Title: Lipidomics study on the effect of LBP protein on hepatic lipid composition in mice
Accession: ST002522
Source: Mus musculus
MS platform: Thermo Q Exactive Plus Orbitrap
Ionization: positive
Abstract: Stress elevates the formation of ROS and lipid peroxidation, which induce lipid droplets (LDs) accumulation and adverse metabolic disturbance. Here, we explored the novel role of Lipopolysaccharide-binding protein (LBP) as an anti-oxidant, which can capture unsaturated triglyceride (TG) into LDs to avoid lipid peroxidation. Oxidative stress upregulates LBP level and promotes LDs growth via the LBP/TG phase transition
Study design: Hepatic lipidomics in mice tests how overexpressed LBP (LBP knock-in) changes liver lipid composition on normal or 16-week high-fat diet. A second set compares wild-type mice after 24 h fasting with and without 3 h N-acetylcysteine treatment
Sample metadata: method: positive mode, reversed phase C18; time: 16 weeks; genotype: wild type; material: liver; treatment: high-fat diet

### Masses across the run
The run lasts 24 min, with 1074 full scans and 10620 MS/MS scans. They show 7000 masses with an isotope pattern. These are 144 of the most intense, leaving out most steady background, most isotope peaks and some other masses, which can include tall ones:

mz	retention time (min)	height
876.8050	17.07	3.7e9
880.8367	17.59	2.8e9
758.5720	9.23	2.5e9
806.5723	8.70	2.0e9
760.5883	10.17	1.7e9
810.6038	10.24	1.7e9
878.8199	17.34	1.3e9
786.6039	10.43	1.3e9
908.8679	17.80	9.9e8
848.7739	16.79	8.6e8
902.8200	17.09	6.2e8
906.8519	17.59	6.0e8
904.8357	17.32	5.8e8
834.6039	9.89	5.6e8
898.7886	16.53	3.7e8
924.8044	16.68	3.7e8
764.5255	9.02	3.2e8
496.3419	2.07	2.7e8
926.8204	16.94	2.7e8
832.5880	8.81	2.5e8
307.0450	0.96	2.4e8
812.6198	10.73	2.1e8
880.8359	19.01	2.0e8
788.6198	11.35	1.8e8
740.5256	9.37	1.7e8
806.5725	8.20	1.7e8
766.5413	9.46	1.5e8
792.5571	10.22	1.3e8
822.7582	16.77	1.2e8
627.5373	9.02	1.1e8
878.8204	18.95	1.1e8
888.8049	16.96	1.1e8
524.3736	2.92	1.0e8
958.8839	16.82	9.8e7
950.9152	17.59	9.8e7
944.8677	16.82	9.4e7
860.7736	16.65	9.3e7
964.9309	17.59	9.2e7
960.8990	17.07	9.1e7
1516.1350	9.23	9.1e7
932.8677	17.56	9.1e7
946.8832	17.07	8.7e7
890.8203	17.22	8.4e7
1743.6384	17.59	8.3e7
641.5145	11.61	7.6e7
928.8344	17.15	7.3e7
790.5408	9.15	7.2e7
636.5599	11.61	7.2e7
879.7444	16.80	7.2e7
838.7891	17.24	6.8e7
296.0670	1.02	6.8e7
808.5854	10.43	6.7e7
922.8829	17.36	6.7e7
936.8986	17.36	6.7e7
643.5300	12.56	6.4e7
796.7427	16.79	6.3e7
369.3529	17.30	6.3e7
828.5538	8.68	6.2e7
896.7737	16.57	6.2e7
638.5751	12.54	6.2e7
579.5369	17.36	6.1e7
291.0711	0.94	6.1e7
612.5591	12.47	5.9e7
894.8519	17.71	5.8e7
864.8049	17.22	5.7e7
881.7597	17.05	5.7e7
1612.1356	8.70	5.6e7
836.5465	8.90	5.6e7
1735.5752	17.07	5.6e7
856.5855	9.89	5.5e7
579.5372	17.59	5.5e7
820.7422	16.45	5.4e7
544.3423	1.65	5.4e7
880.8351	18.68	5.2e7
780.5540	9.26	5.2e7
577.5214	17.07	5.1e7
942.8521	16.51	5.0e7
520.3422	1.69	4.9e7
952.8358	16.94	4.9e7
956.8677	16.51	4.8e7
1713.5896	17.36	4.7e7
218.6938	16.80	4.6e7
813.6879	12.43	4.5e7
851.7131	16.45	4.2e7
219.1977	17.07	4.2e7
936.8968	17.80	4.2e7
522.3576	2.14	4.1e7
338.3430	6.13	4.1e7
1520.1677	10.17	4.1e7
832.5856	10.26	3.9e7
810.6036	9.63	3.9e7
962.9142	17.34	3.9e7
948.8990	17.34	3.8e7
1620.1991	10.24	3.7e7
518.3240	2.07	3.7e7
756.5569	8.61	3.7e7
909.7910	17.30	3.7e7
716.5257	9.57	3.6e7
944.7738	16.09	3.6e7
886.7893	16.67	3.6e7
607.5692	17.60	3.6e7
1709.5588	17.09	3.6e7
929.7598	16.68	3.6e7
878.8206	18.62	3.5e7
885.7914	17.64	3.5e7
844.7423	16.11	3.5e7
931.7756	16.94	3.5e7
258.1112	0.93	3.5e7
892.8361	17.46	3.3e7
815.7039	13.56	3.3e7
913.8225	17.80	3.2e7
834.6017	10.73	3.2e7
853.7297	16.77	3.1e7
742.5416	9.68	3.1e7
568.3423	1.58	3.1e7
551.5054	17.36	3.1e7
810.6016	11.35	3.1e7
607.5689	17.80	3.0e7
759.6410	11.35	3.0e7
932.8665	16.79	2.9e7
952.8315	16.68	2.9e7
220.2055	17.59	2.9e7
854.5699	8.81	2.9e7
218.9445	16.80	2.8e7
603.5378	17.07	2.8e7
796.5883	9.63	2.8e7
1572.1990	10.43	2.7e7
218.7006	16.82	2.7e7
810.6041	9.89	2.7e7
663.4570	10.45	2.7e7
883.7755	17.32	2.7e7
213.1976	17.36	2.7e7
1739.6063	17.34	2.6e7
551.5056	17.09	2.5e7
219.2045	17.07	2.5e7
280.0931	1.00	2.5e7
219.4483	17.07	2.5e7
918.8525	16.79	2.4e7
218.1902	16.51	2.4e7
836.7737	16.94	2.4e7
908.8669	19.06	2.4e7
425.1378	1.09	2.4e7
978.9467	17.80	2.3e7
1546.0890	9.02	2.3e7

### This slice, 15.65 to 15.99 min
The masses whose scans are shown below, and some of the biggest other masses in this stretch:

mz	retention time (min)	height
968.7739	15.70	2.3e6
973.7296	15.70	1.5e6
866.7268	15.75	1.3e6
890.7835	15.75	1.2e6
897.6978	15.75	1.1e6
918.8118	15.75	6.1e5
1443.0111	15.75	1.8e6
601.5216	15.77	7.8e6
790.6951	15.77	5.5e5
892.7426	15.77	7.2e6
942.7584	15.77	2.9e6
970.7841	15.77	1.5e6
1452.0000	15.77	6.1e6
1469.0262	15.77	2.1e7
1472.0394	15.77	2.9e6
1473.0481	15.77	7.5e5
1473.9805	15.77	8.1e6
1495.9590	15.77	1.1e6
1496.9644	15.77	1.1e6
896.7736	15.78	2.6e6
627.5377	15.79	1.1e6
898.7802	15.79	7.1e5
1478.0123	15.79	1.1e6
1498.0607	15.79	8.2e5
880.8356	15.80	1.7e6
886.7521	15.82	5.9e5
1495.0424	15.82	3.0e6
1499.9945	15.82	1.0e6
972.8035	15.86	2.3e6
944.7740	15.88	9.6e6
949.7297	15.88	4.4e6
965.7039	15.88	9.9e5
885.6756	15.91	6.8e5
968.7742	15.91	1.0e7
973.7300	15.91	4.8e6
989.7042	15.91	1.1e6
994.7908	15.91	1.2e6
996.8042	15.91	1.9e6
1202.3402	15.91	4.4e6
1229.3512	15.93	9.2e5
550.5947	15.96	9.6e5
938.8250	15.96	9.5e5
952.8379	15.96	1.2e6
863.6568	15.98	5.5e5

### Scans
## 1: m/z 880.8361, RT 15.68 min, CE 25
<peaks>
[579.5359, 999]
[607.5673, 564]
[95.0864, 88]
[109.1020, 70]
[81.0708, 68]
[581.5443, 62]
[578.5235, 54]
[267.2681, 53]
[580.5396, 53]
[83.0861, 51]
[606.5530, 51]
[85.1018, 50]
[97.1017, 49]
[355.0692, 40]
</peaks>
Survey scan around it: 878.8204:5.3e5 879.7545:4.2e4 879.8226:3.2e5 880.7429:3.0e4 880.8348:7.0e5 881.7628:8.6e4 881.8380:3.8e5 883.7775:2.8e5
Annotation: Level 3: TG 52:0 | C55H106O6 | [M+NH4]+.
Assigned peaks: 109.1020 = C8H13+ | 97.1017 = C7H13+ | 95.0864 = C7H11+ | 85.1018 = C6H13+ | 83.0861 = C6H11+ | 81.0708 = C6H9+

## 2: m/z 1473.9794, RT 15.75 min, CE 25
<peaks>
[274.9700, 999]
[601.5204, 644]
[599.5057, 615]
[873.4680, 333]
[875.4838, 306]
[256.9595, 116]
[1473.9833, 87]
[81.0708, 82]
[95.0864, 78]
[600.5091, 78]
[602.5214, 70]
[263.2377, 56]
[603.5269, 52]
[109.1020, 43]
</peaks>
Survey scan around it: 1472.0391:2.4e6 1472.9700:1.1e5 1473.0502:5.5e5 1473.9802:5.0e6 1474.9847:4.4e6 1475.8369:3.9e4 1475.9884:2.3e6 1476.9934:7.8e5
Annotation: Likely the lipid CL 72:7 (C81H144O17P2, [M+Na]+). Some main peaks are unassigned, so the spectrum may be mixed.

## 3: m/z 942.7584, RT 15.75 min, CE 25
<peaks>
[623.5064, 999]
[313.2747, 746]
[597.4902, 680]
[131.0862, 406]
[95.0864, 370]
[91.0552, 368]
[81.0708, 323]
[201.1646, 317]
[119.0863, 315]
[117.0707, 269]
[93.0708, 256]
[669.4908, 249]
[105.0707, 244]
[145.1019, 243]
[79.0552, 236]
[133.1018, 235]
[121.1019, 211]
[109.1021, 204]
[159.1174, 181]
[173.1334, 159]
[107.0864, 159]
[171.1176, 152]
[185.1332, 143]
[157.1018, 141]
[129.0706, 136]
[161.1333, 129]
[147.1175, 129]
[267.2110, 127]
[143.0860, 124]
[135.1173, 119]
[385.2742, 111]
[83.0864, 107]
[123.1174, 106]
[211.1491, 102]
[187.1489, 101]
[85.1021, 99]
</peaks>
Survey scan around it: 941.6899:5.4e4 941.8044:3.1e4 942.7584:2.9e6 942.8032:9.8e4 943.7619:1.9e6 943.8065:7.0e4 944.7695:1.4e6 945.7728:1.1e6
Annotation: Ion C61H100NO6+, likely [M+NH4]+ of C61H96O6; structure open. Class: Glycerolipids.
Assigned peaks: 669.4908 = C45H65O4+ | 623.5064 = C41H67O4+ | 211.1491 = C16H19+ | 201.1646 = C15H21+ | 187.1489 = C14H19+ | 185.1332 = C14H17+ | 173.1334 = C13H17+ | 171.1176 = C13H15+ | 161.1333 = C12H17+ | 159.1174 = C12H15+ | 157.1018 = C12H13+ | 147.1175 = C11H15+ | 145.1019 = C11H13+ | 143.0860 = C11H11+ | 135.1173 = C10H15+ | 133.1018 = C10H13+ | 131.0862 = C10H11+ | 129.0706 = C10H9+ | 123.1174 = C9H15+ | 121.1019 = C9H13+ | 119.0863 = C9H11+ | 117.0707 = C9H9+ | 109.1021 = C8H13+ | 107.0864 = C8H11+ | 105.0707 = C8H9+ | 95.0864 = C7H11+ | 93.0708 = C7H9+ | 91.0552 = C7H7+ | 85.1021 = C6H13+ | 83.0864 = C6H11+ | 81.0708 = C6H9+ | 79.0552 = C6H7+

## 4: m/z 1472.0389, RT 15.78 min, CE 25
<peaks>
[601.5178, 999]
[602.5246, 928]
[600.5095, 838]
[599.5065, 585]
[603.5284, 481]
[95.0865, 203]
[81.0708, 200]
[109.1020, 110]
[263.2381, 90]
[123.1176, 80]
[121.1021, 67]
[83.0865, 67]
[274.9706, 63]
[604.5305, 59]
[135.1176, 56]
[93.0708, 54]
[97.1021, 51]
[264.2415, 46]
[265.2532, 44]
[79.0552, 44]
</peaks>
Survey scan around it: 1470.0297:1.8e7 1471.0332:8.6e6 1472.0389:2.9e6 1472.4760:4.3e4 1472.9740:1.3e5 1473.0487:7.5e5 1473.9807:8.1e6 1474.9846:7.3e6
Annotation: Low-mass fragments fit 135.1176 C10H15+, 123.1176 C9H15+, 121.1021 C9H13+, 109.1020 C8H13+, 97.1021 C7H13+, 95.0865 C7H11+, 93.0708 C7H9+, 83.0865 C6H11+, 81.0708 C6H9+.

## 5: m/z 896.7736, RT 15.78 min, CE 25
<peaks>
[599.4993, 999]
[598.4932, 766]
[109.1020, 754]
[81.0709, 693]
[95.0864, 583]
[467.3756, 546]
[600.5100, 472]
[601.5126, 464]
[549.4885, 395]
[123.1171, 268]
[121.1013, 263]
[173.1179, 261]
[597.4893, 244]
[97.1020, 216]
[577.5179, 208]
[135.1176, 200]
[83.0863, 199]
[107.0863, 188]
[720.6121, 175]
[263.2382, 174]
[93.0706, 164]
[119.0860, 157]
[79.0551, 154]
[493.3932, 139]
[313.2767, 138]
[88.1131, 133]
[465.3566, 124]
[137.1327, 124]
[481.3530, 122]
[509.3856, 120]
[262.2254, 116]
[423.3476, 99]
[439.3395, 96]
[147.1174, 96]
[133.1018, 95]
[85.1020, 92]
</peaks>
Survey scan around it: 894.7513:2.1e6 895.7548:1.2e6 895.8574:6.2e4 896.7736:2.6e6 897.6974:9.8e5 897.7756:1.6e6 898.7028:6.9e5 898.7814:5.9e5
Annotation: Composition C57H102NO6+; not identified further. Class: Glycerolipids.
Assigned peaks: 720.6121 = C48H80O4+• | 601.5126 = C38H67NO4+• | 493.3932 = C30H53O5+ | 467.3756 = C28H51O5+ | 465.3566 = C35H45+ | 439.3395 = C33H43+ | 313.2767 = C19H37O3+ | 263.2382 = C18H31O+ | 173.1179 = C9H17O3+ | 147.1174 = C11H15+ | 137.1327 = C10H17+ | 135.1176 = C10H15+ | 133.1018 = C10H13+ | 123.1171 = C9H15+ | 121.1013 = C9H13+ | 119.0860 = C9H11+ | 109.1020 = C8H13+ | 107.0863 = C8H11+ | 97.1020 = C7H13+ | 95.0864 = C7H11+ | 93.0706 = C7H9+ | 85.1020 = C6H13+ | 83.0863 = C6H11+ | 81.0709 = C6H9+ | 79.0551 = C6H7+

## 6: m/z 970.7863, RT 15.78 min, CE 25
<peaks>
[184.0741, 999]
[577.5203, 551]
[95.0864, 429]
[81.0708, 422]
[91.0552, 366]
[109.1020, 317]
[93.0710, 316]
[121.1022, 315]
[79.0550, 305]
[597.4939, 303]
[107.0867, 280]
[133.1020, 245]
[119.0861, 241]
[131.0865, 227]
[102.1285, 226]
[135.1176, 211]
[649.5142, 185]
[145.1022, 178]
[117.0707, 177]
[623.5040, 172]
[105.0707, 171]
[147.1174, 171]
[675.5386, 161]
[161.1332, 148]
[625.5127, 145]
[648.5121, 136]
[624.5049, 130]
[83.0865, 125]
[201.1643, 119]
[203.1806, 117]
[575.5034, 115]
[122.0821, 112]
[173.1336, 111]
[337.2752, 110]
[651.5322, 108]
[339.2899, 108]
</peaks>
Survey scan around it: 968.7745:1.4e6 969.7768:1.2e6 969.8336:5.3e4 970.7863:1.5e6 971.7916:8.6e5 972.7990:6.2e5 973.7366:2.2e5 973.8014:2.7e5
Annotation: Precursor ion composition C63H104NO6+; no structure assigned.
Assigned peaks: 675.5386 = C45H71O4+ | 649.5142 = C42H67NO4+• | 625.5127 = C40H67NO4+• | 624.5049 = C40H66NO4+ | 597.4939 = C39H65O4+ | 203.1806 = C15H23+ | 173.1336 = C13H17+ | 161.1332 = C12H17+ | 147.1174 = C11H15+ | 145.1022 = C11H13+ | 135.1176 = C10H15+ | 133.1020 = C10H13+ | 131.0865 = C10H11+ | 122.0821 = C4H12NO3+ | 121.1022 = C9H13+ | 119.0861 = C9H11+ | 117.0707 = C9H9+ | 109.1020 = C8H13+ | 107.0867 = C8H11+ | 105.0707 = C8H9+ | 102.1285 = C6H16N+ | 95.0864 = C7H11+ | 93.0710 = C7H9+ | 91.0552 = C7H7+ | 83.0865 = C6H11+ | 81.0708 = C6H9+ | 79.0550 = C6H7+

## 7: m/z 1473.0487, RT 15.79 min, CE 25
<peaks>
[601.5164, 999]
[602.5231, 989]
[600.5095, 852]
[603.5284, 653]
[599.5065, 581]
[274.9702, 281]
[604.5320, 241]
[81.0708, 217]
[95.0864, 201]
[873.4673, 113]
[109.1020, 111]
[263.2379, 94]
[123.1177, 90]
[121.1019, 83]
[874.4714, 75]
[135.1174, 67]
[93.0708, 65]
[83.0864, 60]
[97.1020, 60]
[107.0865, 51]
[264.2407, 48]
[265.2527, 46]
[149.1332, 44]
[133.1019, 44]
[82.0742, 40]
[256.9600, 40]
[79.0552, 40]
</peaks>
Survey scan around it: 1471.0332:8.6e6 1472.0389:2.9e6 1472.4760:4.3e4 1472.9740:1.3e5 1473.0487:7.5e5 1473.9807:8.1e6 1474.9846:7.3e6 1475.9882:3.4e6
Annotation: Composition C81H150NO17P2+; not identified further. The selected precursor is its M+2 isotope peak.

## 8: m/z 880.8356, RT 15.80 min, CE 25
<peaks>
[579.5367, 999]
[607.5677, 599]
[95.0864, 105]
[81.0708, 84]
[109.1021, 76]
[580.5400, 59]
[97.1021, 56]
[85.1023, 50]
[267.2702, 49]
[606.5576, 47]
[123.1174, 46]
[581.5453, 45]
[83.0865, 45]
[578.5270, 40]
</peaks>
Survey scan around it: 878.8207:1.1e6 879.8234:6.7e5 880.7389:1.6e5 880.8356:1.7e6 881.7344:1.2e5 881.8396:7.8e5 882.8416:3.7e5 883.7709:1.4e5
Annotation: triacylglycerol; TG 52:0; C55H106O6; [M+NH4]+.
Assigned peaks: 267.2702 = C18H35O+ | 123.1174 = C9H15+ | 109.1021 = C8H13+ | 97.1021 = C7H13+ | 95.0864 = C7H11+ | 85.1023 = C6H13+ | 83.0865 = C6H11+ | 81.0708 = C6H9+

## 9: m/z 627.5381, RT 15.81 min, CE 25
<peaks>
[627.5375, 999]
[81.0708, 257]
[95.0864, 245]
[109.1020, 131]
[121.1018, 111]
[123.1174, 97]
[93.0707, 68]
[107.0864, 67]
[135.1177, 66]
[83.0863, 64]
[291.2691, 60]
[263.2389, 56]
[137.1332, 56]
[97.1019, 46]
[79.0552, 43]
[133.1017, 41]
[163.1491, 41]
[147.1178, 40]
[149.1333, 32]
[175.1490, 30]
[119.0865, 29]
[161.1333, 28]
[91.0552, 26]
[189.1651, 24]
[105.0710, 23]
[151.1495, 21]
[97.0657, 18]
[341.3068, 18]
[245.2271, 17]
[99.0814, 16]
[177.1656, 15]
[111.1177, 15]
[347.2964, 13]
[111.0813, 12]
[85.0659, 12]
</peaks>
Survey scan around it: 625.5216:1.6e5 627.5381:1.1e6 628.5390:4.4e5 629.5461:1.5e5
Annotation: Best ion formula, uncertain: C41H71O4+. Class: Glycerolipids.
Assigned peaks: 627.5375 = C41H71O4+ (precursor) | 347.2964 = C23H39O2+ | 341.3068 = C21H41O3+ | 263.2389 = C18H31O+ | 189.1651 = C14H21+ | 177.1656 = C13H21+ | 175.1490 = C13H19+ | 163.1491 = C12H19+ | 161.1333 = C12H17+ | 151.1495 = C11H19+ | 149.1333 = C11H17+ | 147.1178 = C11H15+ | 137.1332 = C10H17+ | 135.1177 = C10H15+ | 133.1017 = C10H13+ | 123.1174 = C9H15+ | 121.1018 = C9H13+ | 119.0865 = C9H11+ | 111.1177 = C8H15+ | 111.0813 = C7H11O+ | 109.1020 = C8H13+ | 107.0864 = C8H11+ | 105.0710 = C8H9+ | 99.0814 = C6H11O+ | 97.1019 = C7H13+ | 97.0657 = C6H9O+ | 95.0864 = C7H11+ | 93.0707 = C7H9+ | 91.0552 = C7H7+ | 85.0659 = C5H9O+ | 83.0863 = C6H11+ | 81.0708 = C6H9+ | 79.0552 = C6H7+

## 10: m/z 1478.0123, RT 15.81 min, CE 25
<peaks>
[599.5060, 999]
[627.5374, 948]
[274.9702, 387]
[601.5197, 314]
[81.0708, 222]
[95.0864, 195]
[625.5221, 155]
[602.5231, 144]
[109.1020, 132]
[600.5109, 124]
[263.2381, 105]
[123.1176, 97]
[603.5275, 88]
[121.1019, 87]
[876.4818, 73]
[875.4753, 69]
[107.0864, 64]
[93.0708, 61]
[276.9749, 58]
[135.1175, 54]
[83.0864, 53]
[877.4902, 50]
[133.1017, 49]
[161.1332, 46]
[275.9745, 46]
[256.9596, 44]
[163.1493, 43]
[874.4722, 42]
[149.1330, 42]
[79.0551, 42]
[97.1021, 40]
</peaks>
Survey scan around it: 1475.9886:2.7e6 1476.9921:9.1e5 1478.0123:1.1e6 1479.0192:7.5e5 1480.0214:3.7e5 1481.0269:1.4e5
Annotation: Best ion formula, uncertain: C83H147O17P2+. A better scan would help confirm this. Some main peaks are unassigned, so the spectrum may be mixed.

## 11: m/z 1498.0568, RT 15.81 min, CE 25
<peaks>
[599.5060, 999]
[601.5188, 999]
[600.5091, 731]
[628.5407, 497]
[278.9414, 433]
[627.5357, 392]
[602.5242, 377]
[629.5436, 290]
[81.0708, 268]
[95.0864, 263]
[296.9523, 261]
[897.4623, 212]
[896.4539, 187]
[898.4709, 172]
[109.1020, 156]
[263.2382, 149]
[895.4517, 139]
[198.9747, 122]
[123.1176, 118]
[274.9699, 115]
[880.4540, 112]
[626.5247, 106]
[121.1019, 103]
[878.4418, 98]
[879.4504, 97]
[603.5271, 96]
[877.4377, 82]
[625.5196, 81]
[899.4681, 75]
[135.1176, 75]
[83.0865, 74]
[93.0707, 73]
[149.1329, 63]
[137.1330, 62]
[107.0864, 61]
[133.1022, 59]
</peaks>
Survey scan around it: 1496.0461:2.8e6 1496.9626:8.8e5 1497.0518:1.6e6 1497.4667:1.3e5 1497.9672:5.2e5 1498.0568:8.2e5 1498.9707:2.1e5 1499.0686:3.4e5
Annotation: Best ion formula, uncertain: C83H152NO17P2+. The selected precursor is its M+1 isotope peak.

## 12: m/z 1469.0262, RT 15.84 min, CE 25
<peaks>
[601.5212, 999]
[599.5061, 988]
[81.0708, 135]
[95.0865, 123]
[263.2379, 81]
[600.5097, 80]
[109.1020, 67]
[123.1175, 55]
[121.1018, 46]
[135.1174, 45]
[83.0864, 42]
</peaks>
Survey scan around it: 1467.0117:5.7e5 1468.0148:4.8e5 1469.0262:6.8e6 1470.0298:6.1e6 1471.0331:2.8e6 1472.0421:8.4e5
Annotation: Comes out with scan 2, and together they fit one molecule, C81H144O17P2, as [M+Na]+ there and [M+NH4]+ here. The ion is then C81H148NO17P2+.

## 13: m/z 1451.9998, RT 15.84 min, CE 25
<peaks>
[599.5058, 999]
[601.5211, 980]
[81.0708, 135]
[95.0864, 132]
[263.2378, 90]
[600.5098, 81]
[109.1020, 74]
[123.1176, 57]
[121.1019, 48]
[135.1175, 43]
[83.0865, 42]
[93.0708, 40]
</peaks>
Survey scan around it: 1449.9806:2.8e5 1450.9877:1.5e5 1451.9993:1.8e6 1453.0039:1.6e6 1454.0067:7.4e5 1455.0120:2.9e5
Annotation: Elutes with scan 2, and together they fit one molecule, C81H144O17P2, as [M+Na]+ there and [M+H]+ here. That would make the ion C81H145O17P2+.

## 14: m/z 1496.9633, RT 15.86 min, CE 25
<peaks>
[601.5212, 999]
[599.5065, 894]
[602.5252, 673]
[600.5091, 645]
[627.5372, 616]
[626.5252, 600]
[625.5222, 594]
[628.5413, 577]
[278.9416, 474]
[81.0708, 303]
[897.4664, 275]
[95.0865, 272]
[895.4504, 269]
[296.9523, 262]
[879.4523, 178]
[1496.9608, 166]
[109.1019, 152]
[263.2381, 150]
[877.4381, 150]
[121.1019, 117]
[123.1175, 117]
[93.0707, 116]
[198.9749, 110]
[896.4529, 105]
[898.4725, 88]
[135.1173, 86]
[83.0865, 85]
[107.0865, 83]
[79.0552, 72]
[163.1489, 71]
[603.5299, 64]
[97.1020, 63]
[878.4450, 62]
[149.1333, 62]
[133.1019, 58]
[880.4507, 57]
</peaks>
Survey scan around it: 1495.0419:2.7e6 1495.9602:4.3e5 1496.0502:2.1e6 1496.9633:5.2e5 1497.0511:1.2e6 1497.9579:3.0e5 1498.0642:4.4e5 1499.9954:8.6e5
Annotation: Low-mass fragments fit 163.1489 C12H19+, 149.1333 C11H17+, 133.1019 C10H13+, 123.1175 C9H15+, 121.1019 C9H13+, 109.1019 C8H13+, 107.0865 C8H11+, 97.1020 C7H13+, 95.0865 C7H11+, 93.0707 C7H9+, 83.0865 C6H11+, 81.0708 C6H9+, 79.0552 C6H7+. The spectrum may be mixed.

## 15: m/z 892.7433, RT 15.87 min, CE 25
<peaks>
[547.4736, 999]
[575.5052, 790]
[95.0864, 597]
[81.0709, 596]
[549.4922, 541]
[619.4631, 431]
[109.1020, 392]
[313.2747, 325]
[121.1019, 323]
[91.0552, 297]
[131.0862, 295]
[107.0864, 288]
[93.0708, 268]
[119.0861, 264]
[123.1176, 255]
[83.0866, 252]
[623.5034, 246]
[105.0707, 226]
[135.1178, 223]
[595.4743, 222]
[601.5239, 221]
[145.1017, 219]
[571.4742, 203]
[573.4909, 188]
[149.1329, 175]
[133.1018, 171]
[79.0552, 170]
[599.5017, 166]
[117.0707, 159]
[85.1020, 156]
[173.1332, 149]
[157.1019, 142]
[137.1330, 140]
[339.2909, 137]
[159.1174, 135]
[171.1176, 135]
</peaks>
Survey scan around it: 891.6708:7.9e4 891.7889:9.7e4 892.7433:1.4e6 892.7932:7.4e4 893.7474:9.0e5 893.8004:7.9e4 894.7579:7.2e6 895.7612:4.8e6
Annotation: Composition C57H98NO6+; not identified further. Class: Glycerolipids. A better scan would help confirm this.
Assigned peaks: 619.4631 = C40H61NO4+• | 601.5239 = C39H69O4+ | 573.4909 = C37H65O4+ | 549.4922 = C35H65O4+ | 173.1332 = C13H17+ | 171.1176 = C13H15+ | 159.1174 = C12H15+ | 157.1019 = C12H13+ | 149.1329 = C11H17+ | 145.1017 = C11H13+ | 137.1330 = C10H17+ | 135.1178 = C10H15+ | 133.1018 = C10H13+ | 131.0862 = C10H11+ | 123.1176 = C9H15+ | 121.1019 = C9H13+ | 119.0861 = C9H11+ | 117.0707 = C9H9+ | 109.1020 = C8H13+ | 107.0864 = C8H11+ | 105.0707 = C8H9+ | 95.0864 = C7H11+ | 93.0708 = C7H9+ | 91.0552 = C7H7+ | 85.1020 = C6H13+ | 83.0866 = C6H11+ | 81.0709 = C6H9+ | 79.0552 = C6H7+

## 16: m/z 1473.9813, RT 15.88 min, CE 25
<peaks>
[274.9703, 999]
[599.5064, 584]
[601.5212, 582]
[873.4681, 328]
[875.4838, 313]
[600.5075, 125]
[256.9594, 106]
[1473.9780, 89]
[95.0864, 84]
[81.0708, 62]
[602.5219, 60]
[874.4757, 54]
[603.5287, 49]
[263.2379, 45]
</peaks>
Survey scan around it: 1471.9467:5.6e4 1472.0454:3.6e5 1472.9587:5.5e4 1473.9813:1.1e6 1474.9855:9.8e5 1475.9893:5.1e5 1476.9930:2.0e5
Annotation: Composition C81H144NaO17P2+; not identified further. This ion alone may not settle the call. Some main peaks are unassigned, so the spectrum may be mixed.

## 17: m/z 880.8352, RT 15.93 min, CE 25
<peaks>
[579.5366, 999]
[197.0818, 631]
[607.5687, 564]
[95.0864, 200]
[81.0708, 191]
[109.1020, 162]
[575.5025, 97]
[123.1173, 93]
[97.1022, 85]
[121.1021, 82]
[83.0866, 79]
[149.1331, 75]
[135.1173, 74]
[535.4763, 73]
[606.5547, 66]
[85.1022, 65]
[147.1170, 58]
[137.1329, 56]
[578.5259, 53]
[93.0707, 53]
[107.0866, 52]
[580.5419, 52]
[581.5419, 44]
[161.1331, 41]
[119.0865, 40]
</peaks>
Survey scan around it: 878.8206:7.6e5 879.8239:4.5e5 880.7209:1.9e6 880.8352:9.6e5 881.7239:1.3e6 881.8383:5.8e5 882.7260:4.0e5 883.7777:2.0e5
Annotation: Composition C55H110NO6+; not identified further. The spectrum may be mixed.

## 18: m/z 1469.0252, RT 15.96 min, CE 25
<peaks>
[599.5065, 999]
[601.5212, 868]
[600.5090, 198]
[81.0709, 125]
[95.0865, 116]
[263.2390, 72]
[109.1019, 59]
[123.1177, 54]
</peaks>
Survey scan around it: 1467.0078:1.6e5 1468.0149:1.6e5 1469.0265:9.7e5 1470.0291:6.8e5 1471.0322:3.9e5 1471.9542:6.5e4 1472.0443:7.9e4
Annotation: This mass peaks at the same time as that of scan 2, and together they fit one molecule, C81H144O17P2, as [M+Na]+ there and [M+NH4]+ here. That would make the ion C81H148NO17P2+.

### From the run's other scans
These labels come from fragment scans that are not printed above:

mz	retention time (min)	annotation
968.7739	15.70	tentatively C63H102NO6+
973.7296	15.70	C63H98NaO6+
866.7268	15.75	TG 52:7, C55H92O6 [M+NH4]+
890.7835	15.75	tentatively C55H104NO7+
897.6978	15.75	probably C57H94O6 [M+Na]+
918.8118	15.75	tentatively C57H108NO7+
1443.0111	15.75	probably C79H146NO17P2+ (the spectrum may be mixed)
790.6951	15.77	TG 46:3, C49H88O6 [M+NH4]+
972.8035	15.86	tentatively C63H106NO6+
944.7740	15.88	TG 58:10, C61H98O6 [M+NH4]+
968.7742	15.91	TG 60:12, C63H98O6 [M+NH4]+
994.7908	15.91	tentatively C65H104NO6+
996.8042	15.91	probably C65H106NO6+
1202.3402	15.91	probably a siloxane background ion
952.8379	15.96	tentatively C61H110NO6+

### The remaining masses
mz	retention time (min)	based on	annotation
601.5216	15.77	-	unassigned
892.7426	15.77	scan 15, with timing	probably [M+NH4]+ of the molecule that gives 897.6978 (C57H94O6)
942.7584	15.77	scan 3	probably C61H96O6 [M+NH4]+
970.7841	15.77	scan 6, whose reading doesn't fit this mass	unassigned
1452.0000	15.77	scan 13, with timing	probably [M+H]+ of the molecule that gives 1473.9805 (likely CL 72:7)
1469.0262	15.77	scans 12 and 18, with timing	probably [M+NH4]+ of the molecule that gives 1473.9805 (likely CL 72:7)
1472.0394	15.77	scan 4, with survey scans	probably an isotope peak of 1469.0262
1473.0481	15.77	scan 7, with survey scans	probably an isotope peak of 1469.0262
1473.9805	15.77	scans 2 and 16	likely CL 72:7, C81H144O17P2 [M+Na]+ (the spectrum may be mixed)
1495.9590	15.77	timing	probably [M+2Na-H]+ of the molecule that gives 1473.9805 (likely CL 72:7)
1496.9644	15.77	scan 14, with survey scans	probably an isotope peak of 1495.9590
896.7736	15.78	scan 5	C57H102NO6+
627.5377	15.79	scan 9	tentatively C41H71O4+
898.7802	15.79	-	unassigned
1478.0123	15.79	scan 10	tentatively C83H147O17P2+ (the spectrum may be mixed), which with 1499.9945 and 1495.0424 fits [M+H]+ of C83H146O17P2
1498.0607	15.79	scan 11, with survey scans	probably an isotope peak of 1495.0424
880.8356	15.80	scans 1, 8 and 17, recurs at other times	TG 52:0, C55H106O6 [M+NH4]+ (perhaps background, or a peak's tail)
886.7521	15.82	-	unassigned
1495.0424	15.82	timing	probably [M+NH4]+ of the molecule that gives 1478.0123 (tentatively C83H146O17P2)
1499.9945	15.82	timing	probably [M+Na]+ of the molecule that gives 1478.0123 (tentatively C83H146O17P2)
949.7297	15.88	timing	probably [M+Na]+ of the molecule that gives 944.7740 (TG 58:10)
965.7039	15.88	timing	probably [M+K]+ of the molecule that gives 944.7740 (TG 58:10)
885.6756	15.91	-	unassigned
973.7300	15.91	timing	probably [M+Na]+ of the molecule that gives 968.7742 (TG 60:12)
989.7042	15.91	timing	probably [M+K]+ of the molecule that gives 968.7742 (TG 60:12)
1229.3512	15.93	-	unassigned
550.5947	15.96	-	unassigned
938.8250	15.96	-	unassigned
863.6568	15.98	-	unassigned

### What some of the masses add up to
- At 15.75 min, 2 masses probably come from one molecule, C57H94O6: 897.6978 [M+Na]+ and 892.7426 [M+NH4]+.
- At 15.77 min, 4 masses probably come from one molecule, likely CL 72:7 (C81H144O17P2): 1473.9805 [M+Na]+, 1452.0000 [M+H]+, 1469.0262 [M+NH4]+ and 1495.9590 [M+2Na-H]+.
- At 15.79 min, 3 masses probably come from one molecule, C83H146O17P2: 1478.0123 [M+H]+, 1499.9945 [M+Na]+ and 1495.0424 [M+NH4]+.
- At 15.88 min, 3 masses probably come from one molecule, TG 58:10 (C61H98O6): 944.7740 [M+NH4]+, 949.7297 [M+Na]+ and 965.7039 [M+K]+.
- At 15.91 min, 3 masses probably come from one molecule, TG 60:12 (C63H98O6): 968.7742 [M+NH4]+, 973.7300 [M+Na]+ and 989.7042 [M+K]+.